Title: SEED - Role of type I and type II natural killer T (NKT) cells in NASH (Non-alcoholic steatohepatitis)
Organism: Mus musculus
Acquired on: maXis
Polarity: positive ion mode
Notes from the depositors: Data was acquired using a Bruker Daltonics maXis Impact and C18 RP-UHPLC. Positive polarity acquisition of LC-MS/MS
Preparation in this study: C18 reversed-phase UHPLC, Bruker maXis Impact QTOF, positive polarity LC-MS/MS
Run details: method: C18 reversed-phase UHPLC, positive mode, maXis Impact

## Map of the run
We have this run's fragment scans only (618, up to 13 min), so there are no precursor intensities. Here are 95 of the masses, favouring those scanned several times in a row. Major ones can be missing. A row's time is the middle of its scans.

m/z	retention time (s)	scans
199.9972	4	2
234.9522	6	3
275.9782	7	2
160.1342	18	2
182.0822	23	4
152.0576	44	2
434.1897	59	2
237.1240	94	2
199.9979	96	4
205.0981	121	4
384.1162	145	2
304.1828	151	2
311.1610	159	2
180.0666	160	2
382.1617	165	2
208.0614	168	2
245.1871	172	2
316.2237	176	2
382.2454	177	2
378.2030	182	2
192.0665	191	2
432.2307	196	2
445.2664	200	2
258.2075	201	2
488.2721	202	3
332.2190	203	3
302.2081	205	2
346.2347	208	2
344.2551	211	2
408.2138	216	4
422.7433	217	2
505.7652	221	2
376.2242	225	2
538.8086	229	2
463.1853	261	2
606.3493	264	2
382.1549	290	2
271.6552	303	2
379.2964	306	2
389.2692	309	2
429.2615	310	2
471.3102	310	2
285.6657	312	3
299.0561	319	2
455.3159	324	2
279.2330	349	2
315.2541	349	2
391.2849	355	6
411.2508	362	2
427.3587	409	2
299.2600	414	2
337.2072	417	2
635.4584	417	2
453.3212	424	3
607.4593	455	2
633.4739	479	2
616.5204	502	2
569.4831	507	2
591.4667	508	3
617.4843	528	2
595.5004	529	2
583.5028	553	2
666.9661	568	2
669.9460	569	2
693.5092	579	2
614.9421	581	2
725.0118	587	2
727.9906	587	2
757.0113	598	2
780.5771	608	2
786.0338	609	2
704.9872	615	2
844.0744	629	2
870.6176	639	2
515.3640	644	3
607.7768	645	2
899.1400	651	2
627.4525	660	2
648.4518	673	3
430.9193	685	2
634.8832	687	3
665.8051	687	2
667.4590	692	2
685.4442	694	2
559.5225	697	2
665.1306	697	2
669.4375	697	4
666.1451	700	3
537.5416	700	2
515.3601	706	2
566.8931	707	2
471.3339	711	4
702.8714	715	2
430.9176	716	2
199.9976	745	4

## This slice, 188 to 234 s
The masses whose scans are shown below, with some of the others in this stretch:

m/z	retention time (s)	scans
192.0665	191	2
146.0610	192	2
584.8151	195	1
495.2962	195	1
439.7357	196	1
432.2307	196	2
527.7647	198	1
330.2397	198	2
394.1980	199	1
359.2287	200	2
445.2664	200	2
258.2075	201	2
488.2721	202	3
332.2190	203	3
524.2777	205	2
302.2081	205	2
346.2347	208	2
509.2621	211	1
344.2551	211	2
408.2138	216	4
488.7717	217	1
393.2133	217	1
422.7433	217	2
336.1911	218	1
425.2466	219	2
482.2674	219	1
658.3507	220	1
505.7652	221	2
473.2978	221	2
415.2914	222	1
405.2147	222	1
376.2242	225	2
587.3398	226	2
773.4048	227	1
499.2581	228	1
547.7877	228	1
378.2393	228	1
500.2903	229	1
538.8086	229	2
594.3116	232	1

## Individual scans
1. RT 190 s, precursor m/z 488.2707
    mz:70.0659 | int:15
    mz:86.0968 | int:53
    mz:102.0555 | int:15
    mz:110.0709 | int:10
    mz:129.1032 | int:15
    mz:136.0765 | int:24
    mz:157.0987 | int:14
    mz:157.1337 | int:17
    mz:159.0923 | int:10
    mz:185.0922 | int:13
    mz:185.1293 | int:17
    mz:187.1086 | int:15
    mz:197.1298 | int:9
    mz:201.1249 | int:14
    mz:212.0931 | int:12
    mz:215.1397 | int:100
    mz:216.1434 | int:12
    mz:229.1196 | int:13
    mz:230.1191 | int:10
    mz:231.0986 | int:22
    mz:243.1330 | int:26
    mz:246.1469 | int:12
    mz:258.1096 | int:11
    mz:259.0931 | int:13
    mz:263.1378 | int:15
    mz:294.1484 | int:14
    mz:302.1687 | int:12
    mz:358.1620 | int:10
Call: Best ion formula, uncertain: C21H38N5O8+.
Fragment ions:
  70.0659: C4H8N+
  86.0968: C5H12N+
  102.0555: C4H8NO2+
  110.0709: C5H8N3+
  129.1032: C6H13N2O+
  136.0765: C8H10NO+
  157.0987: C7H13N2O2+
  157.1337: C8H17N2O+
  159.0923: C10H11N2+
  185.0922: C8H13N2O3+
  185.1293: C9H17N2O2+
  187.1086: C8H15N2O3+
  197.1298: C10H17N2O2+
  201.1249: C9H17N2O3+
  215.1397: C10H19N2O3+
  229.1196: C10H17N2O4+
  230.1191: C14H16NO2+
  231.0986: C9H15N2O5+
  243.1330: C9H17N5O3+•
  246.1469: C10H20N3O4+
  258.1096: C10H16N3O5+
  259.0931: C10H15N2O6+
  294.1484: C19H20NO2+
  302.1687: C8H24N5O7+
  358.1620: C15H24N3O7+

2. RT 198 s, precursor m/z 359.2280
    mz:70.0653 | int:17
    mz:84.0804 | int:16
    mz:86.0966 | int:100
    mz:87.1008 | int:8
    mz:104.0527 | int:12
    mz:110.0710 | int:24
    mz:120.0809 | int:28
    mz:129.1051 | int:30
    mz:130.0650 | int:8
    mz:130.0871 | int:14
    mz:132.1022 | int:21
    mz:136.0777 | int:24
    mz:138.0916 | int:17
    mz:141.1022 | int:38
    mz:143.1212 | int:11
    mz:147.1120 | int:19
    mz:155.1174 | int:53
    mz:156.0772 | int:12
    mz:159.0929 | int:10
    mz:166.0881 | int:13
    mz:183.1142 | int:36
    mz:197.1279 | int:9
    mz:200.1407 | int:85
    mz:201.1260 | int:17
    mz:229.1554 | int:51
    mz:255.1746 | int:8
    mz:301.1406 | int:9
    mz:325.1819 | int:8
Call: Tentatively Asn-Ile-Leu, CCC(C)C(NC(=O)C(N)CC(N)=O)C(=O)NC(CC(C)C)C(=O)O or a related isomer (C16H30N4O5, [M+H]+).
Fragment ions:
  70.0653: C4H8N+
  84.0804: C5H10N+
  86.0966: C5H12N+
  110.0710: C5H8N3+
  120.0809: C8H10N+
  130.0650: C9H8N+
  130.0871: C6H12NO2+
  132.1022: C6H14NO2+
  138.0916: C8H12NO+
  141.1022: C7H13N2O+
  156.0772: C6H10N3O2+
  159.0929: C10H11N2+
  166.0881: C9H12NO2+
  183.1142: C9H15N2O2+
  200.1407: C9H18N3O2+
  229.1554: C11H21N2O3+

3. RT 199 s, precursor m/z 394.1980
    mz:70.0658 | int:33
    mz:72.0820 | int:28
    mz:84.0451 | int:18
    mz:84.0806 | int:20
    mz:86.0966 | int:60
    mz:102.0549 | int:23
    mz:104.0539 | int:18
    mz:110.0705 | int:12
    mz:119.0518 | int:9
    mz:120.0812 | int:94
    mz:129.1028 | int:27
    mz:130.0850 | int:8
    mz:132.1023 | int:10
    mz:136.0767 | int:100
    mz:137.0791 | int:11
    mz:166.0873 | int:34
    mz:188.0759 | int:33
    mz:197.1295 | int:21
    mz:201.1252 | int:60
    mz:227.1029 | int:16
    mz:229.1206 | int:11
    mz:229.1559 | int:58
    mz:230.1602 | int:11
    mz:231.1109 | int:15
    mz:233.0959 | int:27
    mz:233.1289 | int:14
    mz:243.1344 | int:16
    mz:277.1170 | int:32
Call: Likely Glu-Val-Phe, CC(C)C(NC(=O)C(N)CCC(=O)O)C(=O)NC(Cc1ccccc1)C(=O)O or a close isomer (C19H27N3O6, [M+H]+).
Fragment ions:
  70.0658: C4H8N+
  72.0820: C4H10N+
  84.0451: C4H6NO+
  84.0806: C5H10N+
  86.0966: C5H12N+
  102.0549: C4H8NO2+
  120.0812: C8H10N+
  129.1028: C6H13N2O+
  132.1023: C6H14NO2+
  136.0767: C8H10NO+
  166.0873: C9H12NO2+
  197.1295: C10H17N2O2+
  201.1252: C9H17N2O3+
  227.1029: C10H15N2O4+
  229.1206: C10H17N2O4+
  229.1559: C11H21N2O3+
  233.0959: C17H13O+
  233.1289: C13H17N2O2+
  243.1344: C11H19N2O4+
Chance of each structure for C19H27N3O6 [M+H]+:
  7% Glu-Val-Phe, CC(C)C(NC(=O)C(N)CCC(=O)O)C(=O)NC(Cc1ccccc1)C(=O)O
  4% Glu-Phe-Val, CC(C)C(NC(=O)C(Cc1ccccc1)NC(=O)C(N)CCC(=O)O)C(=O)O
  89% something else

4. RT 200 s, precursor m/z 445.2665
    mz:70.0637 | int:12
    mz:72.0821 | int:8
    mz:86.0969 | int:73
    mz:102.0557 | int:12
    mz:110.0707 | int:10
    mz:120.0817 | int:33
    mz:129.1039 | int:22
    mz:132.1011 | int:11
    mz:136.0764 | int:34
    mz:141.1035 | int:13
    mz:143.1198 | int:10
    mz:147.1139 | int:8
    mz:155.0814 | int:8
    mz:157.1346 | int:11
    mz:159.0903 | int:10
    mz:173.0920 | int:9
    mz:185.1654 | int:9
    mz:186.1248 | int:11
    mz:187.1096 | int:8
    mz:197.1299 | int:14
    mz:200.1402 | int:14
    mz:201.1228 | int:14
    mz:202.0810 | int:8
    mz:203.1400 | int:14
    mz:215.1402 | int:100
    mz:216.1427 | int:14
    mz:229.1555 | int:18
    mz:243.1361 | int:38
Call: Likely formula C20H36N4O7 ([M+H]+, ion C20H37N4O7+).
Fragment ions:
  72.0821: C4H10N+
  86.0969: C5H12N+
  102.0557: C4H8NO2+
  110.0707: C5H8N3+
  120.0817: C8H10N+
  129.1039: C6H13N2O+
  136.0764: C8H10NO+
  141.1035: C7H13N2O+
  147.1139: C6H15N2O2+
  155.0814: C7H11N2O2+
  157.1346: C8H17N2O+
  173.0920: C7H13N2O3+
  185.1654: C10H21N2O+
  186.1248: C8H16N3O2+
  187.1096: C8H15N2O3+
  197.1299: C10H17N2O2+
  200.1402: C9H18N3O2+
  203.1400: C9H19N2O3+
  215.1402: C10H19N2O3+
  229.1555: C11H21N2O3+
  243.1361: C11H19N2O4+

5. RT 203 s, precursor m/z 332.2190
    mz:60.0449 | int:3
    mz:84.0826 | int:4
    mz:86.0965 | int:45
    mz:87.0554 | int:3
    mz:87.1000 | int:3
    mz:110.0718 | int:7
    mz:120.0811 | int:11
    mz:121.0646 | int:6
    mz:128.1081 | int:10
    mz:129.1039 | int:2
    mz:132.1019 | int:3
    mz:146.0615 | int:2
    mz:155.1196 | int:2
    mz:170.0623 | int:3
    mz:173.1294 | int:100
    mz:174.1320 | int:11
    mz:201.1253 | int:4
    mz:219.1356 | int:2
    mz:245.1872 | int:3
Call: Likely formula C15H29N3O5 ([M+H]+, ion C15H30N3O5+). Class: Carboxylic acids and derivatives.
Fragment ions:
  86.0965: C5H12N+
  110.0718: C5H8N3+
  120.0811: C8H10N+
  121.0646: C8H9O+
  128.1081: C7H14NO+
  173.1294: C8H17N2O2+
  201.1253: C9H17N2O3+
Chance of each structure for C15H29N3O5 [M+H]+:
  16% Ser-Ile-Ile, CCC(C)C(NC(=O)C(NC(=O)C(N)CO)C(C)CC)C(=O)O
  10% Ser-Ile-Leu, CCC(C)C(NC(=O)C(N)CO)C(=O)NC(CC(C)C)C(=O)O
  4% Ser-Leu-Leu, CC(C)CC(NC(=O)C(CC(C)C)NC(=O)C(N)CO)C(=O)O
  4% Ser-Leu-Ile, CCC(C)C(NC(=O)C(CC(C)C)NC(=O)C(N)CO)C(=O)O
  66% something else

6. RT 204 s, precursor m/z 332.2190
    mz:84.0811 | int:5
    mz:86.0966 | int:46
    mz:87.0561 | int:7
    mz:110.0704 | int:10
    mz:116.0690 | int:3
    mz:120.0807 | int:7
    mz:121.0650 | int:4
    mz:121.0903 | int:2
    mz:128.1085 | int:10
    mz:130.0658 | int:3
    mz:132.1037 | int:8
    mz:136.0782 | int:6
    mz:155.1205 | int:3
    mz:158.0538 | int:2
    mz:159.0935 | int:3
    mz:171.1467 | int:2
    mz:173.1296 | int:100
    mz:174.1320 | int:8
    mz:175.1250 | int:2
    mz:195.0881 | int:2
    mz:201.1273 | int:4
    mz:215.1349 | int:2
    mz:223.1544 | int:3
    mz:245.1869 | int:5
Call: Likely formula C15H29N3O5 ([M+H]+, ion C15H30N3O5+). Class: Carboxylic acids and derivatives.
Fragment ions:
  84.0811: C5H10N+
  86.0966: C5H12N+
  87.0561: C3H7N2O+
  120.0807: C8H10N+
  128.1085: C7H14NO+
  173.1296: C8H17N2O2+
  245.1869: C12H25N2O3+ (loss of C3H5NO2)
Chance of each structure for C15H29N3O5 [M+H]+:
  16% Ser-Ile-Ile, CCC(C)C(NC(=O)C(NC(=O)C(N)CO)C(C)CC)C(=O)O
  10% Ser-Ile-Leu, CCC(C)C(NC(=O)C(N)CO)C(=O)NC(CC(C)C)C(=O)O
  4% Ser-Leu-Leu, CC(C)CC(NC(=O)C(CC(C)C)NC(=O)C(N)CO)C(=O)O
  4% Ser-Leu-Ile, CCC(C)C(NC(=O)C(CC(C)C)NC(=O)C(N)CO)C(=O)O
  66% something else

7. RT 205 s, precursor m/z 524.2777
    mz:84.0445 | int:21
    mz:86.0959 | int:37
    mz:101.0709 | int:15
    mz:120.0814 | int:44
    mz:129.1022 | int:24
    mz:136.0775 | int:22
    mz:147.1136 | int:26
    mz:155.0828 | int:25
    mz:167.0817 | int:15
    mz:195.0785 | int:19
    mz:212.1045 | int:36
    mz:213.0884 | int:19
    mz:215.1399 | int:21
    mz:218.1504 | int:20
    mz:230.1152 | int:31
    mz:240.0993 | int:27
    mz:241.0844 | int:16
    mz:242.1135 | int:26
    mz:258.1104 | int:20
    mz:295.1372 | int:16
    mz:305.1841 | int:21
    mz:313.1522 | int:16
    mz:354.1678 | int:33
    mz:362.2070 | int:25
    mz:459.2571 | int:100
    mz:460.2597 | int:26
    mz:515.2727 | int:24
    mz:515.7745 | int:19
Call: Small ions: 120.0814 C8H10N+, 101.0709 C4H9N2O+, 86.0959 C5H12N+, 84.0445 C4H6NO+. No formula scored well. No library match.

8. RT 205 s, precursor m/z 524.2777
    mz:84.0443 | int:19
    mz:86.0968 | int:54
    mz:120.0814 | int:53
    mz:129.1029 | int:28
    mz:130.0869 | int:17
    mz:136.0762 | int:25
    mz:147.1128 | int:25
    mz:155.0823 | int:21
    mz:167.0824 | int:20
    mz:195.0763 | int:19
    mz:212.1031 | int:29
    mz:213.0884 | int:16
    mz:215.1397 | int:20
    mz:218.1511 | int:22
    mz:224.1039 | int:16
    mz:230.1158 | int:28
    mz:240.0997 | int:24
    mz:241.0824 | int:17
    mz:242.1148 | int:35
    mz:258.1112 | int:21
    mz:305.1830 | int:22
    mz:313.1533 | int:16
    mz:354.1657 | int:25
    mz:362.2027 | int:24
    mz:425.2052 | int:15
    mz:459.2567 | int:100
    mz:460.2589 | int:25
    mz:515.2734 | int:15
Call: Small ions: 147.1128 C6H15N2O2+, 120.0814 C8H10N+, 86.0968 C5H12N+, 84.0443 C4H6NO+. No formula scored well. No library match.

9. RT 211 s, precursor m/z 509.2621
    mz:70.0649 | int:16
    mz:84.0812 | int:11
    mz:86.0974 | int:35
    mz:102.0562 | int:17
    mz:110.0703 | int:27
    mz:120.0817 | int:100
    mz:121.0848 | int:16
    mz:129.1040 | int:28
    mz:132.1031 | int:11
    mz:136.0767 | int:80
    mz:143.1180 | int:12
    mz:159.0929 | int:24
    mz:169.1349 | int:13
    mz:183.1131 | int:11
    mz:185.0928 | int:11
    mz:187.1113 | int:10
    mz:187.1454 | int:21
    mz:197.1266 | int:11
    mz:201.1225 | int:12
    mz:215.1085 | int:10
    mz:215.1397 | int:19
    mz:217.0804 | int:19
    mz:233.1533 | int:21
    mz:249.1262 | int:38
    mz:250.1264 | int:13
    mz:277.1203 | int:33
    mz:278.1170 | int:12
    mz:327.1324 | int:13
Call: Likely formula C24H36N4O8 ([M+H]+, ion C24H37N4O8+).
Fragment ions:
  70.0649: C4H8N+
  84.0812: C5H10N+
  86.0974: C5H12N+
  102.0562: C4H8NO2+
  120.0817: C8H10N+
  132.1031: C6H14NO2+
  136.0767: C8H10NO+
  143.1180: C7H15N2O+
  159.0929: C10H11N2+
  169.1349: C9H17N2O+
  183.1131: C9H15N2O2+
  185.0928: C8H13N2O3+
  187.1454: C9H19N2O2+
  197.1266: C5H17N4O4+
  215.1085: C14H15O2+
  215.1397: C10H19N2O3+
  249.1262: C13H17N2O3+
  277.1203: C14H17N2O4+
  327.1324: C13H19N4O6+

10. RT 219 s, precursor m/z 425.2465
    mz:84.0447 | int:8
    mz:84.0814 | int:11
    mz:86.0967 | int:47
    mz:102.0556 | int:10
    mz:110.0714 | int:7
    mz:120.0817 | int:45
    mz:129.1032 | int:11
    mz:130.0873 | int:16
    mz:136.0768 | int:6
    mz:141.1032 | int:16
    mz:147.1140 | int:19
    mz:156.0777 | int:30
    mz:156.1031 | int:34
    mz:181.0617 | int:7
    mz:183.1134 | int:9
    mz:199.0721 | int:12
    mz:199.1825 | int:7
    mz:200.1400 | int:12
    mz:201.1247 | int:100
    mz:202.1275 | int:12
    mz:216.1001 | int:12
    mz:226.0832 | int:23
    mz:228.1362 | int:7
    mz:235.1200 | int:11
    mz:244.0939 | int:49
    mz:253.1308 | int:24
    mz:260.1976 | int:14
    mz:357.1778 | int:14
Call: Small ions: 156.1031 C8H14NO2+, 141.1032 C7H13N2O+, 136.0768 C8H10NO+, 130.0873 C6H12NO2+, 129.1032 C6H13N2O+, 120.0817 C8H10N+, 110.0714 C5H8N3+, 102.0556 C4H8NO2+, 86.0967 C5H12N+, 84.0814 C5H10N+, 84.0447 C4H6NO+. No formula scored well. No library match.

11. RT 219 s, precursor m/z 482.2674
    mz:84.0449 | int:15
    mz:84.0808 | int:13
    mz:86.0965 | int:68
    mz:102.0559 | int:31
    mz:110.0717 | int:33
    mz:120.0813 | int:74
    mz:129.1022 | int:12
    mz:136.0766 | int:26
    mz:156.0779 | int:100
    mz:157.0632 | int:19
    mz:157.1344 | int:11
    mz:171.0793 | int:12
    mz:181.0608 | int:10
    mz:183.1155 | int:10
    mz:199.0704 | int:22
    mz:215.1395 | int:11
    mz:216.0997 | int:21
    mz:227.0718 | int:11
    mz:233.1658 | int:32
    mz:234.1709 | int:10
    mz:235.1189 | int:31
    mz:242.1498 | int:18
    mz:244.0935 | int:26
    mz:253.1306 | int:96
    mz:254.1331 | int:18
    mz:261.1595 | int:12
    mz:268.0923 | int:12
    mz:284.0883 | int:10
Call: Small ions: 136.0766 C8H10NO+, 120.0813 C8H10N+, 102.0559 C4H8NO2+, 86.0965 C5H12N+, 84.0808 C5H10N+, 84.0449 C4H6NO+. Ranked ion formulas (unconfirmed): C27H36N3O5+ 0.25. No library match.

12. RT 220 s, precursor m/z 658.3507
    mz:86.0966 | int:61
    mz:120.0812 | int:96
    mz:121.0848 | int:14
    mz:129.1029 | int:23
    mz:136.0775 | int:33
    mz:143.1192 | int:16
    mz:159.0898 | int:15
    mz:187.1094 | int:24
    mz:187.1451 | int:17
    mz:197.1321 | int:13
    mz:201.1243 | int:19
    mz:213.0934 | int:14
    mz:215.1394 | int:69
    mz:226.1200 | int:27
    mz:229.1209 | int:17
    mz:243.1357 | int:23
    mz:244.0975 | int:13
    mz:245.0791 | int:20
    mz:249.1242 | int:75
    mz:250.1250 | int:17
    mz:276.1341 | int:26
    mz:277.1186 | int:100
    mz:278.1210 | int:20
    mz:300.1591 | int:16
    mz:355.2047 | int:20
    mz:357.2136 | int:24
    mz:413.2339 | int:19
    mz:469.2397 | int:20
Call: Small ions: 143.1192 C7H15N2O+, 120.0812 C8H10N+, 86.0966 C5H12N+. No formula scored well. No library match.

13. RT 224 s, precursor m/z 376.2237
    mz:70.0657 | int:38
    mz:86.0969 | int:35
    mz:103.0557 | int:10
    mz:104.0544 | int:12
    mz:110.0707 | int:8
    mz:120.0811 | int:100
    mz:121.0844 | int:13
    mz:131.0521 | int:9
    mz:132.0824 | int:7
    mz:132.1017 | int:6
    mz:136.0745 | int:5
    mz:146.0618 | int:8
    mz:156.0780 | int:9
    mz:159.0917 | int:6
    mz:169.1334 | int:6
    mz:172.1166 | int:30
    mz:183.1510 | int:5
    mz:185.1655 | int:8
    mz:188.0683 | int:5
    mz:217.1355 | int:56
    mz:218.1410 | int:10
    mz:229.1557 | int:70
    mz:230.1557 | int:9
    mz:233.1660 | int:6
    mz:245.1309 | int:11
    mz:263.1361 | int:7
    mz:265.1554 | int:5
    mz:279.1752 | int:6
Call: Best ion formula, uncertain: C20H30N3O4+. This scan alone may not settle the call.
Fragment ions:
  70.0657: C4H8N+
  86.0969: C5H12N+
  103.0557: C8H7+
  110.0707: C5H8N3+
  120.0811: C8H10N+
  132.0824: C9H10N+
  132.1017: C6H14NO2+
  146.0618: C9H8NO+
  156.0780: C6H10N3O2+
  159.0917: C10H11N2+
  169.1334: C9H17N2O+
  183.1510: C10H19N2O+
  185.1655: C10H21N2O+
  188.0683: C6H10N3O4+
  217.1355: C13H17N2O+
  229.1557: C11H21N2O3+
  230.1557: C15H20NO+
  233.1660: C14H21N2O+
  245.1309: C14H17N2O2+
  265.1554: C14H21N2O3+

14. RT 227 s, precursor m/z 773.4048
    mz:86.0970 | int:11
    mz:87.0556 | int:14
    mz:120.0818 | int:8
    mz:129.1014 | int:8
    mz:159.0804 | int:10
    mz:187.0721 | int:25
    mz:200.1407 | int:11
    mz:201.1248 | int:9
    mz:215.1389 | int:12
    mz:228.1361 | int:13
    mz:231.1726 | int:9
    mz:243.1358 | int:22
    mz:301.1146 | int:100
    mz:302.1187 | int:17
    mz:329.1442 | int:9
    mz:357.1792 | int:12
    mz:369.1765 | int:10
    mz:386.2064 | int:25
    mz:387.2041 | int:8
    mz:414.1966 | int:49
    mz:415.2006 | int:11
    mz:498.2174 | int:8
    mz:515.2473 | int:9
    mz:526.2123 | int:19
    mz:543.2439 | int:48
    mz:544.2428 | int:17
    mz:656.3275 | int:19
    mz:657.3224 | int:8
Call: Small ions: 120.0818 C8H10N+, 87.0556 C3H7N2O+, 86.0970 C5H12N+. No formula scored well. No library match.

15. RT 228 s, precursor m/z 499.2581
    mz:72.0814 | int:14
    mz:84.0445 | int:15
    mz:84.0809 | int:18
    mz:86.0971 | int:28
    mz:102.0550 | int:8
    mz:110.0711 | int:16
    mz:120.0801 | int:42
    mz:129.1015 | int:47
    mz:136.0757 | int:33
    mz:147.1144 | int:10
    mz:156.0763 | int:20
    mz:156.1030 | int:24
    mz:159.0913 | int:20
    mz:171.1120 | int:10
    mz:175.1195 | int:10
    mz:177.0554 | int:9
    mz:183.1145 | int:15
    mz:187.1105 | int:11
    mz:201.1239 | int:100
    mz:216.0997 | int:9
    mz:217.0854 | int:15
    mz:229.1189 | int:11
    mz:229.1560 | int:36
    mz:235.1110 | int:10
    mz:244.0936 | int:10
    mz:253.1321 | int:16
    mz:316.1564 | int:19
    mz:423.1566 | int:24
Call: Small ions: 156.1030 C8H14NO2+, 110.0711 C5H8N3+, 102.0550 C4H8NO2+, 86.0971 C5H12N+, 84.0809 C5H10N+, 84.0445 C4H6NO+, 72.0814 C4H10N+. No formula scored well. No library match.

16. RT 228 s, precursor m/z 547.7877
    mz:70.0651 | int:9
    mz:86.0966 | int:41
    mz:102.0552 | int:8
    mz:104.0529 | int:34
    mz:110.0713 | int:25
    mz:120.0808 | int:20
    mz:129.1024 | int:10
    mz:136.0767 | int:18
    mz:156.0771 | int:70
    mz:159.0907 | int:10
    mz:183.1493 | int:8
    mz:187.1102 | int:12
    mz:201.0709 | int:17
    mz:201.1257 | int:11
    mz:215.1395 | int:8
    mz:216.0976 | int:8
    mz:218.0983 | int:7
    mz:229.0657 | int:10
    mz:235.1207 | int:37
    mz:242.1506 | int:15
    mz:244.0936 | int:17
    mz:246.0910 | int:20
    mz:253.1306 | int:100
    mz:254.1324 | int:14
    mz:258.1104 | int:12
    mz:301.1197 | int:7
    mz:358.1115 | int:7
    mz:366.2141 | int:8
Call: Small ions: 156.0771 C6H10N3O2+, 136.0767 C8H10NO+, 120.0808 C8H10N+, 110.0713 C5H8N3+, 102.0552 C4H8NO2+, 86.0966 C5H12N+, 70.0651 C4H8N+. No formula scored well. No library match.

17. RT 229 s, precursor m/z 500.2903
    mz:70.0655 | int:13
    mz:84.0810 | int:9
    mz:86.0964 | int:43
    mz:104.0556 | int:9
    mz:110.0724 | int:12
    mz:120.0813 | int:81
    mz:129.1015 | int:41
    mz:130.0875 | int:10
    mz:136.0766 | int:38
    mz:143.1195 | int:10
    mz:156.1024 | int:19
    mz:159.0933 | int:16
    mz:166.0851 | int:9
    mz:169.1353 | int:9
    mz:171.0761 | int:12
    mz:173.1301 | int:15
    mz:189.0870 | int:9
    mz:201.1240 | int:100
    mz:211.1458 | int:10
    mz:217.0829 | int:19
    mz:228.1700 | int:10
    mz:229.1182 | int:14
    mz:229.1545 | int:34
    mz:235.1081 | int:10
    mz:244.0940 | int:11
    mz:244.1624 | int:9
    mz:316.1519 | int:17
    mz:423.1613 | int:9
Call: Small ions: 169.1353 C9H17N2O+, 143.1195 C7H15N2O+, 130.0875 C6H12NO2+, 120.0813 C8H10N+, 86.0964 C5H12N+, 84.0810 C5H10N+, 70.0655 C4H8N+. No formula scored well. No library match.

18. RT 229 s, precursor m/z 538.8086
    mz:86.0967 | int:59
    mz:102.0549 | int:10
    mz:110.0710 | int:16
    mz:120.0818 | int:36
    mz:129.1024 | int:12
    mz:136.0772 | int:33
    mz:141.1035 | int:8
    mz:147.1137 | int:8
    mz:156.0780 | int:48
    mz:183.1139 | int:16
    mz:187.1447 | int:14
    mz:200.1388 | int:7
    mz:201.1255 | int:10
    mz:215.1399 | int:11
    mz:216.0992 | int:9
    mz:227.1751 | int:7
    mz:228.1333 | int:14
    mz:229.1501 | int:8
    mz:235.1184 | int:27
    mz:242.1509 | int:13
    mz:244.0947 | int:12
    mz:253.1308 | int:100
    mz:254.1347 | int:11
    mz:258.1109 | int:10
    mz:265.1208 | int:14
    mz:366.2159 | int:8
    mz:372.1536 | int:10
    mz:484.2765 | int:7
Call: Small ions: 141.1035 C7H13N2O+, 136.0772 C8H10NO+, 120.0818 C8H10N+, 102.0549 C4H8NO2+, 86.0967 C5H12N+. No formula scored well. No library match.

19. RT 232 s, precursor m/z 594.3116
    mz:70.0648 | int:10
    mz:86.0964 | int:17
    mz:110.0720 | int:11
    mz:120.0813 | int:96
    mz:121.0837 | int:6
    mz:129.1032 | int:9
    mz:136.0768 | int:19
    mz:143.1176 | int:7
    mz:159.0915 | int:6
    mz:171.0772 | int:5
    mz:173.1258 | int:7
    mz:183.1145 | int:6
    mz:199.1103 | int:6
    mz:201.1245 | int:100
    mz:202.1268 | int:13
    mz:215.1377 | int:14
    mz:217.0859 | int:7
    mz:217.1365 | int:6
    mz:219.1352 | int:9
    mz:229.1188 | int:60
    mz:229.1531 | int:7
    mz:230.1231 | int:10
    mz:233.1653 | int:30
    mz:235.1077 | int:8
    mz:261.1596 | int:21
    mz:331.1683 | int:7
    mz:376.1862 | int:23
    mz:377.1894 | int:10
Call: Tentatively CC(C)CC(NC(=O)C(NC(=O)C(N)CCC(=O)O)C(C)C)C(=O)NC(Cc1ccccc1)C(=O)NC(CO)C(=O)O or a related isomer (C28H43N5O9, [M+H]+). Class: Polypeptides.
Fragment ions:
  70.0648: C4H8N+
  86.0964: C5H12N+
  110.0720: C5H8N3+
  120.0813: C8H10N+
  129.1032: C6H13N2O+
  136.0768: C8H10NO+
  143.1176: C7H15N2O+
  159.0915: C10H11N2+
  171.0772: C7H11N2O3+
  183.1145: C9H15N2O2+
  201.1245: C9H17N2O3+
  219.1352: C9H19N2O4+
  229.1188: C10H17N2O4+
  233.1653: C14H21N2O+
  331.1683: C18H23N2O4+

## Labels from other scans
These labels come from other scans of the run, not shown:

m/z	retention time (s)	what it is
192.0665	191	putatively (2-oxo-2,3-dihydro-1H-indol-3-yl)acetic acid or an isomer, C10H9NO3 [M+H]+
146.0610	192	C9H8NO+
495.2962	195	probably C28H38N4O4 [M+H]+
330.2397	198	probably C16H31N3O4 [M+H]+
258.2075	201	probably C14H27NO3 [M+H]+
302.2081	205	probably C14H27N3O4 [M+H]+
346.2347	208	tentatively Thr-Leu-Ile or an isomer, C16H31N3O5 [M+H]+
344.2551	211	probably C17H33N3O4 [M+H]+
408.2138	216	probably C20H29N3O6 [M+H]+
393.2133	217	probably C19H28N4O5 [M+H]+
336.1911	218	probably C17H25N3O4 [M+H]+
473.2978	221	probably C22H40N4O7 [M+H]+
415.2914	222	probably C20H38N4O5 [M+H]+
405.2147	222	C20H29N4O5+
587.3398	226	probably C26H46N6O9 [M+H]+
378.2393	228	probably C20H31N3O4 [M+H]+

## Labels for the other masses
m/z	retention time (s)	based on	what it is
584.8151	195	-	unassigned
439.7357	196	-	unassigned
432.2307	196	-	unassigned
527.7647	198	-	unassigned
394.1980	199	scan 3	likely Glu-Val-Phe or an isomer, C19H27N3O6 [M+H]+
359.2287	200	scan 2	tentatively Asn-Ile-Leu or an isomer, C16H30N4O5 [M+H]+
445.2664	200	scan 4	probably C20H36N4O7 [M+H]+
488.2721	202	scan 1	tentatively C21H38N5O8+
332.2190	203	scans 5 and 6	probably C15H29N3O5 [M+H]+
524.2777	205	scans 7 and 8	unassigned
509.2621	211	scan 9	probably C24H36N4O8 [M+H]+
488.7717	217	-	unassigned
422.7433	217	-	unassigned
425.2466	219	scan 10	unassigned
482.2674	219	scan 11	unassigned
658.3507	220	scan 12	unassigned
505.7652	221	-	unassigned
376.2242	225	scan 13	tentatively C20H30N3O4+
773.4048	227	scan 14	unassigned
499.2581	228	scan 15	unassigned
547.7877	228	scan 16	unassigned
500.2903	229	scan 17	unassigned
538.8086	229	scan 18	unassigned
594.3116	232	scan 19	tentatively CC(C)CC(NC(=O)C(NC(=O)C(N)CCC(=O)O)C(C)C)C(=O)NC(Cc1ccccc1)C(=O)NC(CO)C(=O)O or an isomer, C28H43N5O9 [M+H]+